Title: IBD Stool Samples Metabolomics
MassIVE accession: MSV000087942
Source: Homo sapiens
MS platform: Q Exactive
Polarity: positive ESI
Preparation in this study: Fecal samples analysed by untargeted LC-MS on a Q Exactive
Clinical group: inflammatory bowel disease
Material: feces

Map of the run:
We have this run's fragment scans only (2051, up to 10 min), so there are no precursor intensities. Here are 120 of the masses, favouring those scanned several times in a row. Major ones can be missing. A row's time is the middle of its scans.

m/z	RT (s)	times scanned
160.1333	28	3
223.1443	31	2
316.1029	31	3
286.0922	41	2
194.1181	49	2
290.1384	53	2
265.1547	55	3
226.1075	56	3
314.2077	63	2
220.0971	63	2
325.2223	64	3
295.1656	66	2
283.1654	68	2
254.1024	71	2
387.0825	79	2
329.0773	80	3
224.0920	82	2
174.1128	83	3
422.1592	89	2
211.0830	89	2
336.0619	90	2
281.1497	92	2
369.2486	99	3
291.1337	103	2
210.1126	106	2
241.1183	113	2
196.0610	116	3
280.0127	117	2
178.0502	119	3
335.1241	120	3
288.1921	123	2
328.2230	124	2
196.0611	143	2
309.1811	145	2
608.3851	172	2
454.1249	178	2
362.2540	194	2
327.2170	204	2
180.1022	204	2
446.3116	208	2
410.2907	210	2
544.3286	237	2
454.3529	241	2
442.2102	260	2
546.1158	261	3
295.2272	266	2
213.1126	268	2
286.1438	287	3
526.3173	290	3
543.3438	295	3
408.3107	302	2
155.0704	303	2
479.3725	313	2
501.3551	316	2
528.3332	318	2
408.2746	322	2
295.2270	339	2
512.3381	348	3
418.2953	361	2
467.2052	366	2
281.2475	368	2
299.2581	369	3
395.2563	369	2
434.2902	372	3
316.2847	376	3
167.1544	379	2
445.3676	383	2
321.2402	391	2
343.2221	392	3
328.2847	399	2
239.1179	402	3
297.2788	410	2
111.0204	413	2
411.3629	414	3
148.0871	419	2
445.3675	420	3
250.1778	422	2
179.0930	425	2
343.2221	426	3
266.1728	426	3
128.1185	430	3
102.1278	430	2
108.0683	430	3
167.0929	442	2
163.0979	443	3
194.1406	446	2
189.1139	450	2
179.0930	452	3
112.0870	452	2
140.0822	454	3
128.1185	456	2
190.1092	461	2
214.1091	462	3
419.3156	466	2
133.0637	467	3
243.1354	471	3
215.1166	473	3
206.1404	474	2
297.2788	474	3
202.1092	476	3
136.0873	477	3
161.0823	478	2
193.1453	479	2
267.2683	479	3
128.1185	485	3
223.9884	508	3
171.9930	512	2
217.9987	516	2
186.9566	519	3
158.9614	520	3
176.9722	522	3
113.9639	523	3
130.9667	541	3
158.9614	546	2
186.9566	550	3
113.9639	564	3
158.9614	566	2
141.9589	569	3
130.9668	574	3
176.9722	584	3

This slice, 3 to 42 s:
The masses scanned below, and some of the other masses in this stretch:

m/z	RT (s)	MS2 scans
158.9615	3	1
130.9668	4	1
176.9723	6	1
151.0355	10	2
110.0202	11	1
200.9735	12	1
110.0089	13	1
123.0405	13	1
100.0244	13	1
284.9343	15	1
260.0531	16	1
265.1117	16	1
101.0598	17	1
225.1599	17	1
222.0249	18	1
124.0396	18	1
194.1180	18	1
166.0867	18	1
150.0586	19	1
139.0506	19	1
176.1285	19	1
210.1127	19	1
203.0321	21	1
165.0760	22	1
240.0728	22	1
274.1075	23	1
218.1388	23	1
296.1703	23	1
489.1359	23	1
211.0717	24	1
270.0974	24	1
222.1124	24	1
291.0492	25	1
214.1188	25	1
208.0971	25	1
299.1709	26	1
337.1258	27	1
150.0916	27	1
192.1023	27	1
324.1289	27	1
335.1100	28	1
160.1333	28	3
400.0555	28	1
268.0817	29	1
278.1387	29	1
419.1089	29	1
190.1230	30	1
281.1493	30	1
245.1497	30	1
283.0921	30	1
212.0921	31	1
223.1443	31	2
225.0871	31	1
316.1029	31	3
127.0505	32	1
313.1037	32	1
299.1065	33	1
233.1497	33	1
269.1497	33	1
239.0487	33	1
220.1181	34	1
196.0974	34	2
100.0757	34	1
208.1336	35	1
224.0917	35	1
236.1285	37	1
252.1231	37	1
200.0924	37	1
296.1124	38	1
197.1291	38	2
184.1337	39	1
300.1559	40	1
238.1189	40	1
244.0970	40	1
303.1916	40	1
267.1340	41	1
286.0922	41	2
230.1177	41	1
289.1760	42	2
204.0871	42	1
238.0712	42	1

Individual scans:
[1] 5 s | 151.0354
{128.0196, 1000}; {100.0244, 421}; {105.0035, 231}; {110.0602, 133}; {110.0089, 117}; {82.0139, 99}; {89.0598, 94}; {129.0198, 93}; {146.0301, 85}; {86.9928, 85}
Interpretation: Probably not a sample metabolite as such: magnesium adduct ion, MgC5H7N2O2+. (p = 0.79)

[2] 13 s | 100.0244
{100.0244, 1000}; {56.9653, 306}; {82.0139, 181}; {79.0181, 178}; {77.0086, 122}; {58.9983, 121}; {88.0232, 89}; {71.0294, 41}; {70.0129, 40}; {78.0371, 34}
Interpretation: Probably not a sample metabolite as such: magnesium adduct ion, MgC2H6NO2+. (p = 0.65)

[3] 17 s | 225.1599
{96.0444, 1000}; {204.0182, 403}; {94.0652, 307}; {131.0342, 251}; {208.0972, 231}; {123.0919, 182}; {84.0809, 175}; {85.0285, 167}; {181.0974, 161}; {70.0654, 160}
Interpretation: Best ion formula, uncertain: C12H21N2O2+. (p = 0.61).
Peak assignments: 70.0654 C4H8N+ | 84.0809 C5H10N+ | 85.0285 C4H5O2+ | 94.0652 C6H8N+ | 96.0444 C5H6NO+ | 123.0919 C7H11N2+ | 181.0974 C9H13N2O2+ (loss of C3H8)

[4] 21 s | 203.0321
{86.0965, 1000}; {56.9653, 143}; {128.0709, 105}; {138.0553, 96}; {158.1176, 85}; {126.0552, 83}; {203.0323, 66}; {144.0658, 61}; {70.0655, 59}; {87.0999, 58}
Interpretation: Low-mass fragments fit 126.0552 C6H8NO2+, 70.0655 C4H8N+. No confident formula. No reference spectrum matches.

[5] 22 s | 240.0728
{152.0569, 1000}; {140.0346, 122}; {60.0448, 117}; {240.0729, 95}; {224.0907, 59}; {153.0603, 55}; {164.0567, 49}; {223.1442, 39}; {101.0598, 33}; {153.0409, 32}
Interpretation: Tentatively 9-Carboxymethoxymethylguanine, Nc1nc2c(ncn2COCC(=O)O)c(=O)[nH]1 (C8H9N5O4, [M+H]+). (p = 0.65).
Possible structures for C8H9N5O4 [M+H]+ (probability): 9-Carboxymethoxymethylguanine, Nc1nc2c(ncn2COCC(=O)O)c(=O)[nH]1, p=65% | none of these, p=35%
Peak assignments: 60.0448 C2H6NO+ | 140.0346 C6H6NO3+ | 152.0569 C5H6N5O+ (loss of C3H4O3) | 164.0567 C6H6N5O+ (loss of C2H4O3) | 240.0729 C8H10N5O4+ precursor

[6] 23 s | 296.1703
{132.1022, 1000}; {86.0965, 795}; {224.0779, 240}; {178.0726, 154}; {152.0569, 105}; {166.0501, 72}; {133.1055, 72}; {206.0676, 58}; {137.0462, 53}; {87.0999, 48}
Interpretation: Best ion formula, uncertain: C12H26NO7+. (p = 0.84).
Possible structures for C12H25NO7 [M+H]+ (probability): CC(C)CC(N)C(=O)OCC(O)C(O)C(O)C(O)CO, p=12% | none of these, p=88%
Peak assignments: 86.0965 C5H12N+ | 132.1022 C6H14NO2+

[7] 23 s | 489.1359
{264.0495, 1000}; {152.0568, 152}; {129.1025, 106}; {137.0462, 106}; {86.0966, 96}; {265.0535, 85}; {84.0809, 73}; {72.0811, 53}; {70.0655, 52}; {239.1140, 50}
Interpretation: Low-mass fragments fit 137.0462 C5H5N4O+, 129.1025 C6H13N2O+, 86.0966 C5H12N+, 84.0809 C5H10N+, 72.0811 C4H10N+, 70.0655 C4H8N+. No confident formula. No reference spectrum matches.

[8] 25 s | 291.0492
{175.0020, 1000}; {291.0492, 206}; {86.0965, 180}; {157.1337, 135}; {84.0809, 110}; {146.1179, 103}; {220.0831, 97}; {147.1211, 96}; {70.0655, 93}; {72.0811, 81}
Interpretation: Tentatively Deoxyinosine, O=c1[nH]cnc2c1ncn2C1CC(O)C(CO)O1 (C10H12N4O4, [M+K]+). (p = 0.54).
Possible structures for C10H12N4O4 [M+K]+ (probability): Deoxyinosine, O=c1[nH]cnc2c1ncn2C1CC(O)C(CO)O1, p=54% | none of these, p=46%
Peak assignments: 70.0655 C4H8N+ | 72.0811 C4H10N+ | 84.0809 C5H10N+ | 291.0492 C10H12KN4O4+ precursor

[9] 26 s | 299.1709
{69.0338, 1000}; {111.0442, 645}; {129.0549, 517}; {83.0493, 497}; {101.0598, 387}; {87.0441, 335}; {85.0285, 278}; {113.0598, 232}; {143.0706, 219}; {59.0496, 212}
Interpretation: Best ion formula, uncertain: C12H27O8+. (p = 0.78).
Peak assignments: 59.0496 C3H7O+ | 69.0338 C4H5O+ | 83.0493 C5H7O+ | 85.0285 C4H5O2+ | 87.0441 C4H7O2+ | 101.0598 C5H9O2+ | 111.0442 C6H7O2+ | 113.0598 C6H9O2+ | 129.0549 C6H9O3+ | 143.0706 C7H11O3+

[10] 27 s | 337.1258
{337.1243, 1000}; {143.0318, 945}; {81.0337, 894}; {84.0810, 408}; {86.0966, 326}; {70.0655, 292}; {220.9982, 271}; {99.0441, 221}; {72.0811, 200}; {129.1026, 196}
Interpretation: Low-mass fragments fit 129.1026 C6H13N2O+, 99.0441 C5H7O2+, 86.0966 C5H12N+, 84.0810 C5H10N+, 81.0337 C5H5O+, 72.0811 C4H10N+, 70.0655 C4H8N+. Often a marker: 86.0966 (leucine or isoleucine immonium), 84.0810 (lysine or pipecolate immonium), 70.0655 (proline immonium); isomers are possible. Tentative formulas, best first: C13H17N6O5+ 0.31. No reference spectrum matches.

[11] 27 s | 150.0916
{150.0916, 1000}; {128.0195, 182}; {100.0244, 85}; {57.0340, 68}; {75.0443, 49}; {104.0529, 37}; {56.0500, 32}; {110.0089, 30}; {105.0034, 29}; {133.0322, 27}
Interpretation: Composition C9H12NO+; not identified further. This ion alone may not settle the call.

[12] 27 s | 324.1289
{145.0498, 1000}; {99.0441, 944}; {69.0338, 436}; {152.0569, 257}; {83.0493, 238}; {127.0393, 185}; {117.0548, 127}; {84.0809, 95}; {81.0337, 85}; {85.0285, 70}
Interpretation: Likely formula C12H18O9 ([M+NH4]+, ion C12H22NO9+). (p = 0.79).
Peak assignments: 69.0338 C4H5O+ | 81.0337 C5H5O+ | 83.0493 C5H7O+ | 85.0285 C4H5O2+ | 99.0441 C5H7O2+ | 117.0548 C5H9O3+ | 127.0393 C6H7O3+ | 145.0498 C6H9O4+

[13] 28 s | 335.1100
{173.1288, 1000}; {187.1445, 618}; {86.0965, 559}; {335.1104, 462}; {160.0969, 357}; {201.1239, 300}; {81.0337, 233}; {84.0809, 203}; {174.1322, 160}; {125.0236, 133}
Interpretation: Low-mass fragments fit 173.1288 C8H17N2O2+, 160.0969 C7H14NO3+, 125.0236 C6H5O3+, 86.0965 C5H12N+, 84.0809 C5H10N+, 81.0337 C5H5O+. Often a marker: 86.0965 (leucine or isoleucine immonium), 84.0809 (lysine or pipecolate immonium); isomers are possible. Tentative formulas, best first: C13H23N2O4S2+ 0.12. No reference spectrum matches.

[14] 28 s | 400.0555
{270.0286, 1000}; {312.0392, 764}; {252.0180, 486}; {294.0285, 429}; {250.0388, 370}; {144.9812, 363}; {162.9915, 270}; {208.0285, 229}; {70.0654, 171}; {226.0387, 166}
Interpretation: Low-mass fragments fit 70.0654 C4H8N+. Often a marker: 70.0654 (proline immonium); isomers are possible. No confident formula. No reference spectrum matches.

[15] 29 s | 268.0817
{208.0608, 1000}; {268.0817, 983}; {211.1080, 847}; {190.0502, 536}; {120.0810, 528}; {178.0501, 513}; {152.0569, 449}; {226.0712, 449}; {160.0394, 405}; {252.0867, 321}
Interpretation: Likely formula C12H13NO6 ([M+H]+, ion C12H14NO6+). (p = 0.84).
Peak assignments: 120.0810 C8H10N+ | 160.0394 C9H6NO2+ | 178.0501 C9H8NO3+ (loss of C3H6O3) | 190.0502 C10H8NO3+ (loss of C2H6O3) | 208.0608 C10H10NO4+ (loss of C2H4O2) | 226.0712 C10H12NO5+ (loss of C2H2O) | 268.0817 C12H14NO6+ precursor

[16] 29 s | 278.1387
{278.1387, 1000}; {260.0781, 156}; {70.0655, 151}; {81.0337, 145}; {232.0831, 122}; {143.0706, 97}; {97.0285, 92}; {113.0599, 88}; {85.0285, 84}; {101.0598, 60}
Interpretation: Best ion formula, uncertain: C15H20NO4+. This scan alone may not settle the call. (p = 0.85).
Peak assignments: 70.0655 C4H8N+ | 81.0337 C5H5O+ | 85.0285 C4H5O2+ | 97.0285 C5H5O2+ | 101.0598 C5H9O2+ | 113.0599 C6H9O2+ | 143.0706 C7H11O3+ | 278.1387 C15H20NO4+ precursor

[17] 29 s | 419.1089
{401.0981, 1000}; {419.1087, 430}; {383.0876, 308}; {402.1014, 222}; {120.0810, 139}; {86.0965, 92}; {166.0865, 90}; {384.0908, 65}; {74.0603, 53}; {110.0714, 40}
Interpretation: Best ion formula, uncertain: C19H19N2O9+. (p = 0.67).
Peak assignments: 74.0603 C3H8NO+ | 86.0965 C5H12N+ | 120.0810 C8H10N+ | 166.0865 C9H12NO2+ | 383.0876 C19H15N2O7+ (loss of 2 H2O) | 401.0981 C19H17N2O8+ (loss of H2O) | 419.1087 C19H19N2O9+ precursor

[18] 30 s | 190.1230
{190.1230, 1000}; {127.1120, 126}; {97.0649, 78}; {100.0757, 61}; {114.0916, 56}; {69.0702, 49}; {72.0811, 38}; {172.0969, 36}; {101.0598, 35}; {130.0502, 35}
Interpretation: Likely formula C12H15NO ([M+H]+, ion C12H16NO+). (p = 0.73).
Peak assignments: 69.0702 C5H9+ | 72.0811 C4H10N+ | 97.0649 C6H9O+ (loss of C6H7N) | 100.0757 C5H10NO+ (loss of C7H6) | 114.0916 C6H12NO+ (loss of C6H4) | 190.1230 C12H16NO+ precursor

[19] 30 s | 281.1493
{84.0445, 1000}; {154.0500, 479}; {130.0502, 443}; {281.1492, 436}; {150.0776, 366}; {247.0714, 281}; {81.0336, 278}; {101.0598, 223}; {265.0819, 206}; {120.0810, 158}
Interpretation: Best ion formula, uncertain: C14H21N2O4+. This scan alone may not settle the call. (p = 0.73).
Peak assignments: 81.0336 C5H5O+ | 84.0445 C4H6NO+ | 101.0598 C5H9O2+ | 120.0810 C8H10N+ | 130.0502 C5H8NO3+ | 154.0500 C7H8NO3+ | 281.1492 C14H21N2O4+ precursor

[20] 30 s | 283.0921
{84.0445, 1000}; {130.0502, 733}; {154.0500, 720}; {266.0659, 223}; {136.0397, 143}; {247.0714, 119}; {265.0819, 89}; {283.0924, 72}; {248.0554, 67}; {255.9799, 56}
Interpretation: Likely formula C12H14N2O6 ([M+H]+, ion C12H15N2O6+). (p = 0.99).
Possible structures for C12H14N2O6 [M+H]+ (probability): NC(CCC(=O)Nc1ccc(O)c(C(=O)O)c1)C(=O)O, p=6% | NC(CCC(=O)Nc1cc(C(=O)O)ccc1O)C(=O)O (in silico), p=4% | none of these, p=90%
Peak assignments: 84.0445 C4H6NO+ | 130.0502 C5H8NO3+ | 136.0397 C7H6NO2+ | 154.0500 C7H8NO3+ | 247.0714 C12H11N2O4+ (loss of 2 H2O) | 248.0554 C12H10NO5+ (loss of H2O + NH3) | 265.0819 C12H13N2O5+ (loss of H2O) | 266.0659 C12H12NO6+ (loss of NH3) | 283.0924 C12H15N2O6+ precursor

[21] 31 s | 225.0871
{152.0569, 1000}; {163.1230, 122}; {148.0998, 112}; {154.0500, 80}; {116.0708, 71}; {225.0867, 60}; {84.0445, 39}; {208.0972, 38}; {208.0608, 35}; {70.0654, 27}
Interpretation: Best ion formula, uncertain: C10H13N2O4+.

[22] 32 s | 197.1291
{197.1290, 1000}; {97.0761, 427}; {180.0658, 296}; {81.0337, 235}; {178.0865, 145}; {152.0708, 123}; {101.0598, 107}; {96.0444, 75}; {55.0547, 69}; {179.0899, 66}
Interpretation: Best ion formula, uncertain: C10H17N2O2+. (p = 0.78).
Peak assignments: 55.0547 C4H7+ | 81.0337 C5H5O+ | 96.0444 C5H6NO+ | 97.0761 C5H9N2+ | 101.0598 C5H9O2+ (loss of C5H8N2) | 152.0708 C8H10NO2+ (loss of C2H7N) | 197.1290 C10H17N2O2+ precursor

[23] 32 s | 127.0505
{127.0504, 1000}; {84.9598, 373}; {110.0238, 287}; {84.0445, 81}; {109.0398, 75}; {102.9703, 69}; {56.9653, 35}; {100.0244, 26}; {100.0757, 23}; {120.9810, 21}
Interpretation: Likely Thymine, Cc1cnc(O)nc1O (C5H6N2O2, [M+H]+). (p = 0.88).
Possible structures for C5H6N2O2 [M+H]+ (probability): Thymine, Cc1cnc(O)nc1O, p=88% | none of these, p=12%
Peak assignments: 84.0445 C4H6NO+ (loss of HNCO) | 109.0398 C5H5N2O+ (loss of H2O) | 110.0238 C5H4NO2+ (loss of NH3) | 127.0504 C5H7N2O2+ precursor

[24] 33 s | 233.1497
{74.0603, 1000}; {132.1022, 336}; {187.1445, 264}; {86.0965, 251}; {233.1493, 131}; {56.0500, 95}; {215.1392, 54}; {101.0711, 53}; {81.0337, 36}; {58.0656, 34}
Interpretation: Likely formula C10H20N2O4 ([M+H]+, ion C10H21N2O4+). (p = 0.98). Class: Carboxylic acids and derivatives.
Peak assignments: 56.0500 C3H6N+ | 74.0603 C3H8NO+ | 86.0965 C5H12N+ | 101.0711 C4H9N2O+ | 132.1022 C6H14NO2+ | 187.1445 C9H19N2O2+ (loss of CH2O2) | 215.1392 C10H19N2O3+ (loss of H2O) | 233.1493 C10H21N2O4+ precursor

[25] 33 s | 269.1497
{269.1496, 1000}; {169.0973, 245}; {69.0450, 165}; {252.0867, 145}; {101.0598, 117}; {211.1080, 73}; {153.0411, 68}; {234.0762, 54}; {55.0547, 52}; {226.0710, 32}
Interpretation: Best ion formula, uncertain: C13H21N2O4+. (p = 0.51).
Peak assignments: 55.0547 C4H7+ | 69.0450 C3H5N2+ | 101.0598 C5H9O2+ | 169.0973 C8H13N2O2+ | 211.1080 C10H15N2O3+ (loss of C3H6O) | 269.1496 C13H21N2O4+ precursor

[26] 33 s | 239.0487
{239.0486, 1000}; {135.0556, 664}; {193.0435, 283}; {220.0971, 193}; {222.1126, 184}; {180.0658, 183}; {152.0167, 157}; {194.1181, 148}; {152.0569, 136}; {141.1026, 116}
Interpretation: Likely formula C10H10N2O3S ([M+H]+, ion C10H11N2O3S+). (p = 0.74).
Peak assignments: 135.0556 C7H7N2O+ | 152.0167 C7H6NOS+ (loss of C3H5NO2) | 180.0658 C9H10NO3+ (loss of CHNS) | 193.0435 C9H9N2OS+ (loss of CH2O2) | 239.0486 C10H11N2O3S+ precursor

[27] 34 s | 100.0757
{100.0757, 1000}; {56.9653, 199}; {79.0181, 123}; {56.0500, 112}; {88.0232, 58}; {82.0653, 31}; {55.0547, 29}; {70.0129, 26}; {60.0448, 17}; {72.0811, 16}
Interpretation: Composition C5H10NO+; not identified further. This scan alone may not settle the call.

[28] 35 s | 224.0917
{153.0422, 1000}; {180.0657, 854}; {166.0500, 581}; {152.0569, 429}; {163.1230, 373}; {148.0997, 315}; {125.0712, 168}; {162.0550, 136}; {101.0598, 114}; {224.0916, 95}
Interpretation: Likely formula C11H13NO4 ([M+H]+, ion C11H14NO4+). (p = 0.82).
Peak assignments: 101.0598 C5H9O2+ | 153.0422 C7H7NO3+• | 162.0550 C9H8NO2+ (loss of C2H6O2) | 166.0500 C8H8NO3+ (loss of C3H6O) | 180.0657 C9H10NO3+ (loss of C2H4O) | 224.0916 C11H14NO4+ precursor

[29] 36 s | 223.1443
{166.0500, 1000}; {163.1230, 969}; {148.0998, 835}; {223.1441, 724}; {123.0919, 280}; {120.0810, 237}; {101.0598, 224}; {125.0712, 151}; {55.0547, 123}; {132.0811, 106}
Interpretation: Composition C12H19N2O2+; not identified further. (p = 0.99).
Peak assignments: 55.0547 C4H7+ | 101.0598 C5H9O2+ | 120.0810 C8H10N+ | 123.0919 C7H11N2+ | 125.0712 C6H9N2O+ (loss of C6H10O) | 132.0811 C9H10N+ (loss of C3H9NO2) | 148.0998 C9H12N2+• | 163.1230 C10H15N2+ (loss of C2H4O2) | 223.1441 C12H19N2O2+ precursor

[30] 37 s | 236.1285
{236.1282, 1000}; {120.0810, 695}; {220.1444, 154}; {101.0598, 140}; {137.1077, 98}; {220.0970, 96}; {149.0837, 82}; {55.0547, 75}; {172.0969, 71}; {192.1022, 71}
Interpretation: Likely formula C13H17NO3 ([M+H]+, ion C13H18NO3+). (p = 0.71).
Peak assignments: 55.0547 C4H7+ | 101.0598 C5H9O2+ | 120.0810 C8H10N+ | 149.0837 C9H11NO+• | 172.0969 C8H14NO3+ (loss of C5H4) | 192.1022 C11H14NO2+ (loss of C2H4O) | 220.0970 C12H14NO3+ (loss of CH4) | 236.1282 C13H18NO3+ precursor

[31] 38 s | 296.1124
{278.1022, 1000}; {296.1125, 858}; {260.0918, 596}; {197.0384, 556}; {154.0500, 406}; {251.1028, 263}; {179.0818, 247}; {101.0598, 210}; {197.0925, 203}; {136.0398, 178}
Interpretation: Best ion formula, uncertain: C14H18NO6+. (p = 0.59).
Peak assignments: 101.0598 C5H9O2+ | 136.0398 C7H6NO2+ | 154.0500 C7H8NO3+ | 260.0918 C14H14NO4+ (loss of 2 H2O) | 278.1022 C14H16NO5+ (loss of H2O) | 296.1125 C14H18NO6+ precursor

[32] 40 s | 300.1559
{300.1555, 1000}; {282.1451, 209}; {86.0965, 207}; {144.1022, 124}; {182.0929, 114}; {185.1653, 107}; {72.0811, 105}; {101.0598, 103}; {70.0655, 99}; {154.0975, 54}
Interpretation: Best ion formula, uncertain: C13H22N3O5+. This scan alone may not settle the call. (p = 0.72).
Peak assignments: 70.0655 C4H8N+ | 72.0811 C4H10N+ | 86.0965 C5H12N+ | 101.0598 C5H9O2+ | 144.1022 C7H14NO2+ | 154.0975 C7H12N3O+ | 182.0929 C8H12N3O2+ | 185.1653 C10H21N2O+ | 282.1451 C13H20N3O4+ (loss of H2O) | 300.1555 C13H22N3O5+ precursor

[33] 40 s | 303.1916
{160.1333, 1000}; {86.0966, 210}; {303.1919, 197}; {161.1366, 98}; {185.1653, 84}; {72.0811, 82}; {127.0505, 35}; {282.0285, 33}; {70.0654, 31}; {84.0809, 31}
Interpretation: Likely formula C14H26N2O5 ([M+H]+, ion C14H27N2O5+). (p = 0.85). Class: Carboxylic acids and derivatives.
Peak assignments: 72.0811 C4H10N+ | 86.0966 C5H12N+ | 160.1333 C8H18NO2+ | 185.1653 C10H21N2O+ | 303.1919 C14H27N2O5+ precursor

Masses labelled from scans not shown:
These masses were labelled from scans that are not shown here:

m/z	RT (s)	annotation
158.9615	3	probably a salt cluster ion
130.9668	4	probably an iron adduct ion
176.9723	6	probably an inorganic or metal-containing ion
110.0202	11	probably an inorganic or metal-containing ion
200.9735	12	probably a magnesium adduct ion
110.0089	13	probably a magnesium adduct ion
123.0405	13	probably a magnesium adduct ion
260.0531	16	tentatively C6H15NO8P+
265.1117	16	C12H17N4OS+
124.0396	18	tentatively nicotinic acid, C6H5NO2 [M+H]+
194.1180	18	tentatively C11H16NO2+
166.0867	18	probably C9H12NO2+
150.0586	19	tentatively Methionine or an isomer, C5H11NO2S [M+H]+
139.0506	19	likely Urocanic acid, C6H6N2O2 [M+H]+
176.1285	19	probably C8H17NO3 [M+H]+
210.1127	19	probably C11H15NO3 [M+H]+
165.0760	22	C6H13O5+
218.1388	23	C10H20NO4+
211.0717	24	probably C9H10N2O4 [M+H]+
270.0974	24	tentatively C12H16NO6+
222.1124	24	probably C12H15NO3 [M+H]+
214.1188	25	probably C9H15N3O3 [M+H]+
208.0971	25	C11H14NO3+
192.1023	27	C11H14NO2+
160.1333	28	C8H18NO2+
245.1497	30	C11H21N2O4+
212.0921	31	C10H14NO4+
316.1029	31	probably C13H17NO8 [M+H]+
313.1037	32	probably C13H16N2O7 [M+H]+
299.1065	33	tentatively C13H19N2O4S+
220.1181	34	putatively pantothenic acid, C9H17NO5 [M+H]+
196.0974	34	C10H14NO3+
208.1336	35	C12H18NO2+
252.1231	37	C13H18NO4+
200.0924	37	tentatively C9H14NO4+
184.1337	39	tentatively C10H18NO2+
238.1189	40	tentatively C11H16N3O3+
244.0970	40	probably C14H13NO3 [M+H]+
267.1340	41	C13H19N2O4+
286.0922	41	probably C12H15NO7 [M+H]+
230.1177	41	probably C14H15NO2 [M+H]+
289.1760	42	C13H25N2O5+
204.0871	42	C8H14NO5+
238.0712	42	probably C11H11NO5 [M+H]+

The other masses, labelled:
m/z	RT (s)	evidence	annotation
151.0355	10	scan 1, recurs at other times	probably a magnesium adduct ion (perhaps background, or a peak's tail)
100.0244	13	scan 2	probably a magnesium adduct ion
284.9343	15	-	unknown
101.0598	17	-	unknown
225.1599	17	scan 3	tentatively C12H21N2O2+
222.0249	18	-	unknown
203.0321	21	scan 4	unknown
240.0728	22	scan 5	tentatively 9-Carboxymethoxymethylguanine, C8H9N5O4 [M+H]+
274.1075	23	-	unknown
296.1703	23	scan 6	tentatively C12H26NO7+
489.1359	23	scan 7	unknown
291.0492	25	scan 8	tentatively Deoxyinosine, C10H12N4O4 [M+K]+
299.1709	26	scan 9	tentatively C12H27O8+
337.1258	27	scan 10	unknown
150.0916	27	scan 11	probably C9H12NO+
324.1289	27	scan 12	probably C12H18O9 [M+NH4]+
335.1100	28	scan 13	unknown
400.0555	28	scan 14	unknown
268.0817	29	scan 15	probably C12H13NO6 [M+H]+
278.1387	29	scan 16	tentatively C15H20NO4+
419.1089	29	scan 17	tentatively C19H19N2O9+
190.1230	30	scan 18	probably C12H15NO [M+H]+
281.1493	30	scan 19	tentatively C14H21N2O4+
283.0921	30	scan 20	probably C12H14N2O6 [M+H]+
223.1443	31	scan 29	C12H19N2O2+
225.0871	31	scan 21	tentatively C10H13N2O4+
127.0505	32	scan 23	likely Thymine, C5H6N2O2 [M+H]+
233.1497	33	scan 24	probably C10H20N2O4 [M+H]+
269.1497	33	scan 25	tentatively C13H21N2O4+
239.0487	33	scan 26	probably C10H10N2O3S [M+H]+
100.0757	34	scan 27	probably C5H10NO+
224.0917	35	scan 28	probably C11H13NO4 [M+H]+
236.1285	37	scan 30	probably C13H17NO3 [M+H]+
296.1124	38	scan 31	tentatively C14H18NO6+
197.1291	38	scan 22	tentatively C10H17N2O2+
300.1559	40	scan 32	tentatively C13H22N3O5+
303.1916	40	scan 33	probably C14H26N2O5 [M+H]+